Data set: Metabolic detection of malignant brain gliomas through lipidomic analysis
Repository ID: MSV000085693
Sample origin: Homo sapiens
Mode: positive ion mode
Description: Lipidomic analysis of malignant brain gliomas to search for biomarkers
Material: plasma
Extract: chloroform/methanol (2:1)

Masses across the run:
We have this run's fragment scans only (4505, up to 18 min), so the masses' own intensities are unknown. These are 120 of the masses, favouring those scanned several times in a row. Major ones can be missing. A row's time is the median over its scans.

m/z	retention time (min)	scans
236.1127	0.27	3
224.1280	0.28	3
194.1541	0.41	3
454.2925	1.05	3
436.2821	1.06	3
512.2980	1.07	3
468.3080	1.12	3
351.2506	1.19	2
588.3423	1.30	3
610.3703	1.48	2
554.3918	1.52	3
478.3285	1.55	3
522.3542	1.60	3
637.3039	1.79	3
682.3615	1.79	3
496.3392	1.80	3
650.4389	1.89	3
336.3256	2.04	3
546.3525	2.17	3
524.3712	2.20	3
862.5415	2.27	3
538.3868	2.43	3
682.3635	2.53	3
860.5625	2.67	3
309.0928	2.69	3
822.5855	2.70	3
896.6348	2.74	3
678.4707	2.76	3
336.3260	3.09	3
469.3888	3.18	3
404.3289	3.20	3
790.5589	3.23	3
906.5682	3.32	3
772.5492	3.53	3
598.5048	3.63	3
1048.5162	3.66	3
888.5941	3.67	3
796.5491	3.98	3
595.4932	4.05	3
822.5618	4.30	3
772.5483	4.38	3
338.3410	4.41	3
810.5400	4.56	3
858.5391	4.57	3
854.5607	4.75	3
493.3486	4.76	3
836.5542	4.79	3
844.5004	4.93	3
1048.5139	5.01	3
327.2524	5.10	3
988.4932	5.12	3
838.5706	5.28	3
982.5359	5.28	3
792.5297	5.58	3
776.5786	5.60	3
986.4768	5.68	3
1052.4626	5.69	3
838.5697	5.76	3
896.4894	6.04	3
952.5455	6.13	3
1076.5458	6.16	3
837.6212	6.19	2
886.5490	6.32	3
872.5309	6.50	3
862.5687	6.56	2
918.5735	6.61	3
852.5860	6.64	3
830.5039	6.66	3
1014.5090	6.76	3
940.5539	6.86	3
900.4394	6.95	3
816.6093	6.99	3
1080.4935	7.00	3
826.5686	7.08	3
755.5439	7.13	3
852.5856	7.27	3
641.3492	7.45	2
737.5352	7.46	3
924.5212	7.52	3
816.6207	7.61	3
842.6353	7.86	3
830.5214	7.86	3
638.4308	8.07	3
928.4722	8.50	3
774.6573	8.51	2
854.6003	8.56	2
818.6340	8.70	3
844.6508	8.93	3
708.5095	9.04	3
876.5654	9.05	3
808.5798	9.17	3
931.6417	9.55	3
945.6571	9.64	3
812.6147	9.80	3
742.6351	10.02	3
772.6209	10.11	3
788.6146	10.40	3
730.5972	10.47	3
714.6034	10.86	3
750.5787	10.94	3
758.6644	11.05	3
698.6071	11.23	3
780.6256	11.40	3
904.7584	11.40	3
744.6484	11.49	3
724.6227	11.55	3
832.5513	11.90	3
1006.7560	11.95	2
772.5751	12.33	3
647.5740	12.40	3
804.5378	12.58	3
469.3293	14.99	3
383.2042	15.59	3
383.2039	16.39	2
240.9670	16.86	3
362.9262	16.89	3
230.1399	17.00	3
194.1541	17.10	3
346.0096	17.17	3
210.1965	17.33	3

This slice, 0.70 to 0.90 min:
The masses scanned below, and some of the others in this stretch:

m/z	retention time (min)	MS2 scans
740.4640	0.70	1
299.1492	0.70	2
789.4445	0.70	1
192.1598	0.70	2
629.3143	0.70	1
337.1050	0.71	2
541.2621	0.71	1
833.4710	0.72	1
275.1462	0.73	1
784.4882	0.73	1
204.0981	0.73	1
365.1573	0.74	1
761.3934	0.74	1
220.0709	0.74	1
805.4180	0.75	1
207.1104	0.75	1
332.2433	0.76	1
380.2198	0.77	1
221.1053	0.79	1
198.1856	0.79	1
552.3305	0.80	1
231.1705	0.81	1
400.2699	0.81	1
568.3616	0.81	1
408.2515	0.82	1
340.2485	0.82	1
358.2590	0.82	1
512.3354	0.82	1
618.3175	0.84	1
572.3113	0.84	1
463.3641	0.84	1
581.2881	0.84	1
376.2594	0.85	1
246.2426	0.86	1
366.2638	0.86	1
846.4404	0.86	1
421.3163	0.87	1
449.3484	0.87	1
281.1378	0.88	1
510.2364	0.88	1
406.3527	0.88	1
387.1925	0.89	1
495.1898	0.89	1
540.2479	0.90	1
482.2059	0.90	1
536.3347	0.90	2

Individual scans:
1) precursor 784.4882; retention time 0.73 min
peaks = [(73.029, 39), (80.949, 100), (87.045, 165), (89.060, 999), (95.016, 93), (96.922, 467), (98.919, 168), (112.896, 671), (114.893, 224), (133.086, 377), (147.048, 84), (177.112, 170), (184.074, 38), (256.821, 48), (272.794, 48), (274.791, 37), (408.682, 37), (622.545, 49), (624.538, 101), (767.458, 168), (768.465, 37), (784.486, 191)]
C34H70O18, seen as [M+NH4]+; assigned to HO-PEG17-OH, OCCOCCOCCOCCOCCOCCOCCOCCOCCOCCOCCOCCOCCOCCOCCOCCOCCO.

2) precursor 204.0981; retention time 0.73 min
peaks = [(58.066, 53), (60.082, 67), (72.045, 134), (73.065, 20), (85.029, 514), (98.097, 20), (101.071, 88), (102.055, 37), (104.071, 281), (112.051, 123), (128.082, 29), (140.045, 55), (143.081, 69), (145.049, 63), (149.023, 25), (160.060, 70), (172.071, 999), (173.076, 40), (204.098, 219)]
Composition C7H14N3O4+; not identified further.
Annotated peaks:
- 58.066 C3H8N+
- 60.082 C3H10N+
- 72.045 C3H6NO+
- 85.029 C4H5O2+
- 101.071 C4H9N2O+
- 104.071 C4H10NO2+
- 112.051 C4H6N3O+ (loss of C3H8O3)
- 140.045 C5H6N3O2+
- 143.081 C6H11N2O2+ (loss of CH3NO2)
- 145.049 C6H9O4+ (loss of CH5N3)
- 160.060 C6H10NO4+ (loss of CH4N2)
- 172.071 C6H10N3O3+ (loss of CH4O)
- 204.098 C7H14N3O4+ (precursor)

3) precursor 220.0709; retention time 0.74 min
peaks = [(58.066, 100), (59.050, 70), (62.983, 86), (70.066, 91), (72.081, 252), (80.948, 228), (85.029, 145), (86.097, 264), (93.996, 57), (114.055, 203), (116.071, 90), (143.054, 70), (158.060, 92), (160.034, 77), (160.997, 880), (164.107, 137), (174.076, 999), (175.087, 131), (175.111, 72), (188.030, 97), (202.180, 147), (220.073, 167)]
Best ion formula, uncertain: C6H16NNaO4P+. Another ion of the same compound would help confirm this.

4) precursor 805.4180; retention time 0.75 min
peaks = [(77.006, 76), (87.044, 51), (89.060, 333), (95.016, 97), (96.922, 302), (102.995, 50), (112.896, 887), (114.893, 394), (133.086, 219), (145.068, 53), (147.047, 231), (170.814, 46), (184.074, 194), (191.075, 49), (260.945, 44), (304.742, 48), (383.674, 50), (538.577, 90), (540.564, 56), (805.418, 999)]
Comes out with scan 1, and the two masses fit one molecule, C34H70O18, as [M+NH4]+ there and [M+K]+ here. The ion is then C34H70KO18+.

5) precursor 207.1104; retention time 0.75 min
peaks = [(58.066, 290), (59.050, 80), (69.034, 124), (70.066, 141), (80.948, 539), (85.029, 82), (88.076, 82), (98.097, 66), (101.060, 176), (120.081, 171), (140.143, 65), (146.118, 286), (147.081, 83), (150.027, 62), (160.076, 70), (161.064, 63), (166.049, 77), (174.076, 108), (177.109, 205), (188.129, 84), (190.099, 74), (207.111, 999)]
Fragments with one fitting formula: 101.060 C5H9O2+, 98.097 C6H12N+, 88.076 C4H10NO+, 85.029 C4H5O2+, 70.066 C4H8N+, 69.034 C4H5O+, 59.050 C3H7O+, 58.066 C3H8N+. Often a marker: 70.066 (proline immonium); isomers are possible.

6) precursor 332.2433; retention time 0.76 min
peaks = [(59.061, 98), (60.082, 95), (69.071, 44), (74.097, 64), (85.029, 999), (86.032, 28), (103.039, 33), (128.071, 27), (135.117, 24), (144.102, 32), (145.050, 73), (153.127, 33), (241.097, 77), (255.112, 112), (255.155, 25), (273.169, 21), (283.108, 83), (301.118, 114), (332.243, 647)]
Level 3: CAR 10:0;O | C17H33NO5 | [M+H]+. Only the carbons, unsaturation and extra oxygens of the chain are known.
Annotated peaks:
- 60.082 C3H10N+
- 69.071 C5H9+
- 74.097 C4H12N+
- 85.029 C4H5O2+
- 145.050 C6H9O4+
- 332.243 C17H34NO5+ (precursor)

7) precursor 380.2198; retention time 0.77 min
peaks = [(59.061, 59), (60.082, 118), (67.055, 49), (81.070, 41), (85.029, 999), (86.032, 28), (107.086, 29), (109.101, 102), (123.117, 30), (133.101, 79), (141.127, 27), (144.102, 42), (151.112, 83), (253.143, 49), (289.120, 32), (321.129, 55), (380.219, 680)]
Fragments with one fitting formula: 133.101 C10H13+, 109.101 C8H13+, 85.029 C4H5O2+, 60.082 C3H10N+, 59.061 C2H7N2+. Often a marker: 85.029 (the acylcarnitine marker); isomers are possible. Tentative formulas, best first: C16H34N3O5S+ 0.14.

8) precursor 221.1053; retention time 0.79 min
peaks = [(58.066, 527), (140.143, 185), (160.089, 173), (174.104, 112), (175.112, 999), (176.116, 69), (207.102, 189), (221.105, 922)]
Fragments with one fitting formula: 140.143 C9H18N+, 58.066 C3H8N+.

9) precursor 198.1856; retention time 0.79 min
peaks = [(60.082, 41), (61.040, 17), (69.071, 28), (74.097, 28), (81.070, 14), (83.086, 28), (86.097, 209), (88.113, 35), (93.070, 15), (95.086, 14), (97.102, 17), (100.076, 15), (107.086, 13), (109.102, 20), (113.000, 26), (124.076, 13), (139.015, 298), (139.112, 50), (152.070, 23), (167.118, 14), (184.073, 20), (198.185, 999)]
Best ion formula, uncertain: C12H24NO+. A better scan would help confirm this.
Annotated peaks:
- 60.082 C3H10N+
- 69.071 C5H9+
- 74.097 C4H12N+
- 81.070 C6H9+
- 83.086 C6H11+
- 86.097 C5H12N+
- 88.113 C5H14N+
- 93.070 C7H9+
- 95.086 C7H11+
- 97.102 C7H13+
- 100.076 C5H10NO+ (loss of C7H14)
- 107.086 C8H11+
- 109.102 C8H13+ (loss of C4H11NO)
- 139.112 C9H15O+ (loss of C3H9N)
- 198.185 C12H24NO+ (precursor)

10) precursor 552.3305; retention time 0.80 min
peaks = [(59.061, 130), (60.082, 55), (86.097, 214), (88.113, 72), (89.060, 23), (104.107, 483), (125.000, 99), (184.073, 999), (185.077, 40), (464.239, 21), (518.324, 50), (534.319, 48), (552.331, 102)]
Tentatively the lipid LPC 18:2;O2 (C26H50NO9P, [M+H]+).
Annotated peaks:
- 60.082 C3H10N+
- 86.097 C5H12N+
- 88.113 C5H14N+
- 104.107 C5H14NO+
- 125.000 C2H6O4P+
- 534.319 C26H49NO8P+ (loss of H2O)
- 552.331 C26H51NO9P+ (precursor)

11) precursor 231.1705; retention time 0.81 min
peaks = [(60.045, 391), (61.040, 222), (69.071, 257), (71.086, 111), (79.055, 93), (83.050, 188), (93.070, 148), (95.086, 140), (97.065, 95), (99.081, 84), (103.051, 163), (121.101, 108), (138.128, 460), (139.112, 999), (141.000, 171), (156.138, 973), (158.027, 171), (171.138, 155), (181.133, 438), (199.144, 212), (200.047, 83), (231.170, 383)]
Ion C11H23N2O3+, likely [M+H]+ of C11H22N2O3; structure open.
Annotated peaks:
- 60.045 C2H6NO+
- 69.071 C5H9+
- 71.086 C5H11+
- 79.055 C6H7+
- 83.050 C5H7O+
- 93.070 C7H9+
- 95.086 C7H11+
- 97.065 C6H9O+
- 99.081 C6H11O+
- 103.051 C3H7N2O2+
- 121.101 C9H13+
- 138.128 C9H16N+ (loss of C2H7NO3)
- 139.112 C9H15O+ (loss of C2H8N2O2)
- 156.138 C9H18NO+ (loss of C2H5NO2)
- 171.138 C10H19O2+ (loss of CH4N2O)
- 181.133 C10H17N2O+
- 199.144 C10H19N2O2+ (loss of CH4O)
- 231.170 C11H23N2O3+ (precursor)

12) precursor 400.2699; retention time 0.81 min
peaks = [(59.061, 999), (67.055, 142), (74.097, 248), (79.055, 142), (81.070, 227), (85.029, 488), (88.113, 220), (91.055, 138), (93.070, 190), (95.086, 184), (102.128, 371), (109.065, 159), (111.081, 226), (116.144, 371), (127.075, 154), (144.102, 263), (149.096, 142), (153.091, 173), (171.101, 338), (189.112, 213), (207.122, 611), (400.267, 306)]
acylcarnitine; CAR 14:2;O2; C21H37NO6; [M+H]+.
Annotated peaks:
- 67.055 C5H7+
- 74.097 C4H12N+
- 79.055 C6H7+
- 81.070 C6H9+
- 85.029 C4H5O2+
- 88.113 C5H14N+
- 91.055 C7H7+
- 93.070 C7H9+
- 95.086 C7H11+
- 102.128 C6H16N+
- 109.065 C7H9O+
- 111.081 C7H11O+
- 116.144 C7H18N+
- 127.075 C7H11O2+
- 144.102 C7H14NO2+
- 149.096 C10H13O+
- 153.091 C9H13O2+
- 171.101 C9H15O3+
- 189.112 C9H17O4+
- 207.122 C9H19O5+
- 400.267 C21H38NO6+ (precursor)

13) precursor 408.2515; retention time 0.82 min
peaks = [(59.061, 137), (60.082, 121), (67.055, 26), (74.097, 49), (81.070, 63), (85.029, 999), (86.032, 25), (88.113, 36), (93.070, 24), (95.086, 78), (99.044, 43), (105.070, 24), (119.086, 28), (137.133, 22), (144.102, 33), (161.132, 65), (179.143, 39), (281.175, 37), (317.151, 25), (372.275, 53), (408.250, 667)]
Best ion formula, uncertain: C21H39KNO4+. Another ion of the same compound would help confirm this.
Annotated peaks:
- 60.082 C3H10N+
- 74.097 C4H12N+
- 81.070 C6H9+
- 85.029 C4H5O2+
- 95.086 C7H11+
- 99.044 C5H7O2+
- 161.132 C12H17+
- 408.250 C21H39KNO4+ (precursor)

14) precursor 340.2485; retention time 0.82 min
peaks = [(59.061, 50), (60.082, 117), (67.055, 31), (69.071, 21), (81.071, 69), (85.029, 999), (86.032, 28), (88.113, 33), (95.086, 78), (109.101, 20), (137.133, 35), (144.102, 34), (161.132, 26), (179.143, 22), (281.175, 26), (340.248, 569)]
Lipid: CAR 12:2 (C19H33NO4, [M+H]+).
Annotated peaks:
- 60.082 C3H10N+
- 81.071 C6H9+
- 85.029 C4H5O2+
- 95.086 C7H11+
- 340.248 C19H34NO4+ (precursor)

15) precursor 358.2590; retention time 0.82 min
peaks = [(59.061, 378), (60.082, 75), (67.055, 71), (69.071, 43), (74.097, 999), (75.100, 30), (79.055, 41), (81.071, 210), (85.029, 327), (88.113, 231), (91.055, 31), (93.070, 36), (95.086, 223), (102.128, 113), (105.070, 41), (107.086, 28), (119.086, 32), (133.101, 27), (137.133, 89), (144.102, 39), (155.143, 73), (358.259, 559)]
Best ion formula, uncertain: C19H36NO5+. Another ion of the same compound would help confirm this.
Annotated peaks:
- 60.082 C3H10N+
- 67.055 C5H7+
- 69.071 C5H9+
- 74.097 C4H12N+
- 79.055 C6H7+
- 81.071 C6H9+
- 85.029 C4H5O2+
- 88.113 C5H14N+
- 95.086 C7H11+
- 102.128 C6H16N+
- 105.070 C8H9+
- 137.133 C10H17+
- 155.143 C10H19O+
- 358.259 C19H36NO5+ (precursor)

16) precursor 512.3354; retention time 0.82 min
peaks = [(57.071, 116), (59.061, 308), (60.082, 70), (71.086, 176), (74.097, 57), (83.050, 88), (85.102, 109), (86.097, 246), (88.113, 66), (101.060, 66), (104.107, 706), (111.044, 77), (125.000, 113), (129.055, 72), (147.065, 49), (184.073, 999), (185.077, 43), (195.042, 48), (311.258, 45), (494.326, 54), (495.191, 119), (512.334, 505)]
Tentatively the lipid LPC 16:0;O (C24H50NO8P, [M+H]+).
Annotated peaks:
- 57.071 C4H9+
- 60.082 C3H10N+
- 71.086 C5H11+
- 74.097 C4H12N+
- 83.050 C5H7O+
- 85.102 C6H13+
- 86.097 C5H12N+
- 88.113 C5H14N+
- 101.060 C5H9O2+
- 104.107 C5H14NO+
- 111.044 C6H7O2+
- 125.000 C2H6O4P+
- 129.055 C6H9O3+
- 147.065 C6H11O4+
- 195.042 C6H12O5P+
- 311.258 C19H35O3+
- 494.326 C24H49NO7P+ (loss of H2O)
- 512.334 C24H51NO8P+ (precursor)

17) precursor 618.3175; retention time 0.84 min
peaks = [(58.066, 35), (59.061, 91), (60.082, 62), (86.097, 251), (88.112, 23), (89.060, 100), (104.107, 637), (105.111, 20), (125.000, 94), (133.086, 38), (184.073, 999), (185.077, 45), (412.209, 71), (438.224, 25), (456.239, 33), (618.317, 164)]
Fragments with one fitting formula: 104.107 C5H14NO+, 89.060 C4H9O2+, 86.097 C5H12N+, 60.082 C3H10N+, 59.061 C2H7N2+. Often a marker: 104.107 (choline); isomers are possible.

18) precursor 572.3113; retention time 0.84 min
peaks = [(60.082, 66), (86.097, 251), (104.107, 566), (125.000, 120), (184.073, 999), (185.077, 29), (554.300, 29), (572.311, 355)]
Fragments with one fitting formula: 104.107 C5H14NO+, 86.097 C5H12N+, 60.082 C3H10N+. Often a marker: 104.107 (choline); isomers are possible.

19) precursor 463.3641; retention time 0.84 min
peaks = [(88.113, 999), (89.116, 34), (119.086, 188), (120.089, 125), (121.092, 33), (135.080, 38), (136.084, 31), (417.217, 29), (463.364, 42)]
Fragments with one fitting formula: 119.086 C9H11+, 88.113 C5H14N+. Tentative formulas, best first: C26H47N4O3+ 0.28.

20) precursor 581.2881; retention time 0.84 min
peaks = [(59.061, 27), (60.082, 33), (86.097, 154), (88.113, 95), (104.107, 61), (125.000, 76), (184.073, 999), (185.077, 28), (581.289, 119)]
Fragments with one fitting formula: 104.107 C5H14NO+, 88.113 C5H14N+, 86.097 C5H12N+.

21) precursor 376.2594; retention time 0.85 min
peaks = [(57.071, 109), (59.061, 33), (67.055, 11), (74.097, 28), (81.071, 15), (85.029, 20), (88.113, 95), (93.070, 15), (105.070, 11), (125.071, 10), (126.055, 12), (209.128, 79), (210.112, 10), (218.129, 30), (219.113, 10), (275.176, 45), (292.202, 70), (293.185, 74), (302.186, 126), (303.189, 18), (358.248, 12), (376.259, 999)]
[M+H]+ of C21H33N3O3; best candidate, uncertain: CC(C)(C)C(=O)Nc1cc(NC(=O)C(C)(C)C)cc(NC(=O)C(C)(C)C)c1. Class: Benzene and substituted derivatives.
Candidates for C21H33N3O3 [M+H]+, with the chance of each:
- CC(C)(C)C(=O)Nc1cc(NC(=O)C(C)(C)C)cc(NC(=O)C(C)(C)C)c1, p=64%
- CC(C)(C)C(=O)Nc1cccc(NC(=O)C(C)(C)C)c1NC(=O)C(C)(C)C, p=4%
- N-[3,5-bis(2-methylbutanoylamino)phenyl]-2-methylbutanamide, CCC(C)C(=O)Nc1cc(NC(=O)C(C)CC)cc(NC(=O)C(C)CC)c1, p=4%
- CC(C)CC(=O)Nc1cc(NC(=O)C(C)(C)C)cc(NC(=O)C(C)(C)C)c1, p=3%
- something else, p=25%
Annotated peaks:
- 57.071 C4H9+
- 59.061 C2H7N2+
- 67.055 C5H7+
- 74.097 C4H12N+
- 81.071 C6H9+
- 85.029 C4H5O2+
- 88.113 C5H14N+
- 93.070 C7H9+
- 105.070 C8H9+
- 125.071 C6H9N2O+
- 126.055 C6H8NO2+
- 209.128 C11H17N2O2+
- 210.112 C11H16NO3+
- 218.129 C12H16N3O+
- 219.113 C12H15N2O2+
- 275.176 C16H23N2O2+
- 292.202 C16H26N3O2+ (loss of C5H8O)
- 302.186 C17H24N3O2+ (loss of C4H10O)
- 376.259 C21H34N3O3+ (precursor)

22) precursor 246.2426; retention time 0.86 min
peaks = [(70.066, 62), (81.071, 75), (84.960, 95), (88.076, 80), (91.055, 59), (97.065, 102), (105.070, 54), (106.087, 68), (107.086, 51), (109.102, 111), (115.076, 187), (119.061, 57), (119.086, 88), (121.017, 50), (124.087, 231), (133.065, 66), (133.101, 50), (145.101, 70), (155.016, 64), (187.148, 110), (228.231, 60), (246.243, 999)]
Composition C14H32NO2+; not identified further. A better scan would help confirm this.

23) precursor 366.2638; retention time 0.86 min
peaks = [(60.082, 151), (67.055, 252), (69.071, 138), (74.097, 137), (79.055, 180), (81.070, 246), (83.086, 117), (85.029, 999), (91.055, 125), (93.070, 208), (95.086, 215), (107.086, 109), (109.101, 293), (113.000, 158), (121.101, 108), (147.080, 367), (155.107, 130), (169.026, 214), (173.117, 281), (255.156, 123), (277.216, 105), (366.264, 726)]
Best ion formula, uncertain: C21H36NO4+.
Annotated peaks:
- 60.082 C3H10N+
- 67.055 C5H7+
- 69.071 C5H9+
- 74.097 C4H12N+
- 79.055 C6H7+
- 81.070 C6H9+
- 83.086 C6H11+
- 85.029 C4H5O2+
- 91.055 C7H7+
- 93.070 C7H9+
- 95.086 C7H11+
- 107.086 C8H11+
- 109.101 C8H13+
- 121.101 C9H13+
- 147.080 C10H11O+
- 155.107 C9H15O2+
- 173.117 C9H17O3+
- 277.216 C18H29O2+ (loss of C3H7NO2)
- 366.264 C21H36NO4+ (precursor)

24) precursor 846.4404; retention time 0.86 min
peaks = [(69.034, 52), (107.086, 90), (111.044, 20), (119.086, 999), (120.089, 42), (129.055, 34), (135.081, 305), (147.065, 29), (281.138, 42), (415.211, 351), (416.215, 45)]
Fragments with one fitting formula: 119.086 C9H11+, 107.086 C8H11+, 69.034 C4H5O+.

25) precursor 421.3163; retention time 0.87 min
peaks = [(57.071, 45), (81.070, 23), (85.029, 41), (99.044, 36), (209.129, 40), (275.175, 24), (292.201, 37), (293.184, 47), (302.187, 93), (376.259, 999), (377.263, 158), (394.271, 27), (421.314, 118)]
Losses from the precursor: C2H7N to 376.259. Tentative formulas, best first: C23H41N4O3+ 0.21.

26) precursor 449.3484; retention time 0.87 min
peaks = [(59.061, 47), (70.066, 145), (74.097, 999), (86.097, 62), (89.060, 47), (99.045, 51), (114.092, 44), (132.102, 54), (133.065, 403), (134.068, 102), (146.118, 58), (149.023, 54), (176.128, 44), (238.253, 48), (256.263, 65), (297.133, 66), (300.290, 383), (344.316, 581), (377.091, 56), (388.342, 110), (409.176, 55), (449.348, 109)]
Fragments with one fitting formula: 99.045 C5H7O2+, 86.097 C5H12N+, 74.097 C4H12N+, 70.066 C4H8N+. Tentative formulas, best first: C25H45N4O3+ 0.13.

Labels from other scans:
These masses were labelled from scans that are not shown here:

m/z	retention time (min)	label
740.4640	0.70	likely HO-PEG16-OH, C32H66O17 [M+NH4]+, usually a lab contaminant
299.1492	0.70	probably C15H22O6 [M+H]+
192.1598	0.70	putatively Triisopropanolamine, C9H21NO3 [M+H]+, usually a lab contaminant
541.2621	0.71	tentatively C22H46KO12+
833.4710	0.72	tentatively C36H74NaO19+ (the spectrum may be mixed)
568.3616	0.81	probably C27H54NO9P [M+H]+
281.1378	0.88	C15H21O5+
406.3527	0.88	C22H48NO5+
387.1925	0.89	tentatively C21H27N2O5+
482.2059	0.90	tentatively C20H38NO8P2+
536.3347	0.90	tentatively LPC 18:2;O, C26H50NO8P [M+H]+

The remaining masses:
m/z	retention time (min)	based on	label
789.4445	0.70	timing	probably [M+Na]+ of the molecule that gives 784.4882 (likely HO-PEG17-OH), usually a lab contaminant
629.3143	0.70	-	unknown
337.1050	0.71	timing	probably [M+K]+ of the molecule that gives 299.1492 (C15H22O6)
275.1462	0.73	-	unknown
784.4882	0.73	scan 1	likely HO-PEG17-OH, C34H70O18 [M+NH4]+, usually a lab contaminant
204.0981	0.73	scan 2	C7H14N3O4+
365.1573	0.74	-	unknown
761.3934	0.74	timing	probably [M+K]+ of the molecule that gives 740.4640 (likely HO-PEG16-OH), usually a lab contaminant
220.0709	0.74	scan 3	tentatively C6H16NNaO4P+
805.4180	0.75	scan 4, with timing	probably [M+K]+ of the molecule that gives 784.4882 (likely HO-PEG17-OH), usually a lab contaminant
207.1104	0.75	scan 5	unknown
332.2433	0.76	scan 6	CAR 10:0;O, C17H33NO5 [M+H]+
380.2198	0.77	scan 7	unknown
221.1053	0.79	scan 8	unknown
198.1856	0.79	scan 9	tentatively C12H24NO+
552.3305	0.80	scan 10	tentatively LPC 18:2;O2, C26H50NO9P [M+H]+
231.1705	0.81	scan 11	probably C11H22N2O3 [M+H]+
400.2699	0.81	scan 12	CAR 14:2;O2, C21H37NO6 [M+H]+
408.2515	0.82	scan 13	tentatively C21H39KNO4+
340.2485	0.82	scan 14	CAR 12:2, C19H33NO4 [M+H]+
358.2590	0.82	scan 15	tentatively C19H36NO5+
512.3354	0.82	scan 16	tentatively LPC 16:0;O, C24H50NO8P [M+H]+
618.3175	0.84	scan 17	unknown
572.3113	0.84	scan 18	unknown
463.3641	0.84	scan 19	unknown
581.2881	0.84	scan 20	unknown
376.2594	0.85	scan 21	tentatively CC(C)(C)C(=O)Nc1cc(NC(=O)C(C)(C)C)cc(NC(=O)C(C)(C)C)c1, C21H33N3O3 [M+H]+, usually a lab contaminant
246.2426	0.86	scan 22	probably C14H32NO2+
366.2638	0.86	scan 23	tentatively C21H36NO4+
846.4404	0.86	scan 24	unknown
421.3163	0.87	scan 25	unknown
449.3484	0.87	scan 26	unknown
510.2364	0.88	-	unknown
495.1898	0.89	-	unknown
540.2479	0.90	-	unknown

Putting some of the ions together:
- At 0.70 min, 2 masses probably come from one molecule, likely HO-PEG16-OH (C32H66O17), usually a lab contaminant: 740.4640 [M+NH4]+ and 761.3934 [M+K]+.
- At 0.70 min, 2 masses probably come from one molecule, C15H22O6: 299.1492 [M+H]+ and 337.1050 [M+K]+.
- At 0.73 min, 3 masses probably come from one molecule, likely HO-PEG17-OH (C34H70O18), usually a lab contaminant: 784.4882 [M+NH4]+, 789.4445 [M+Na]+ and 805.4180 [M+K]+.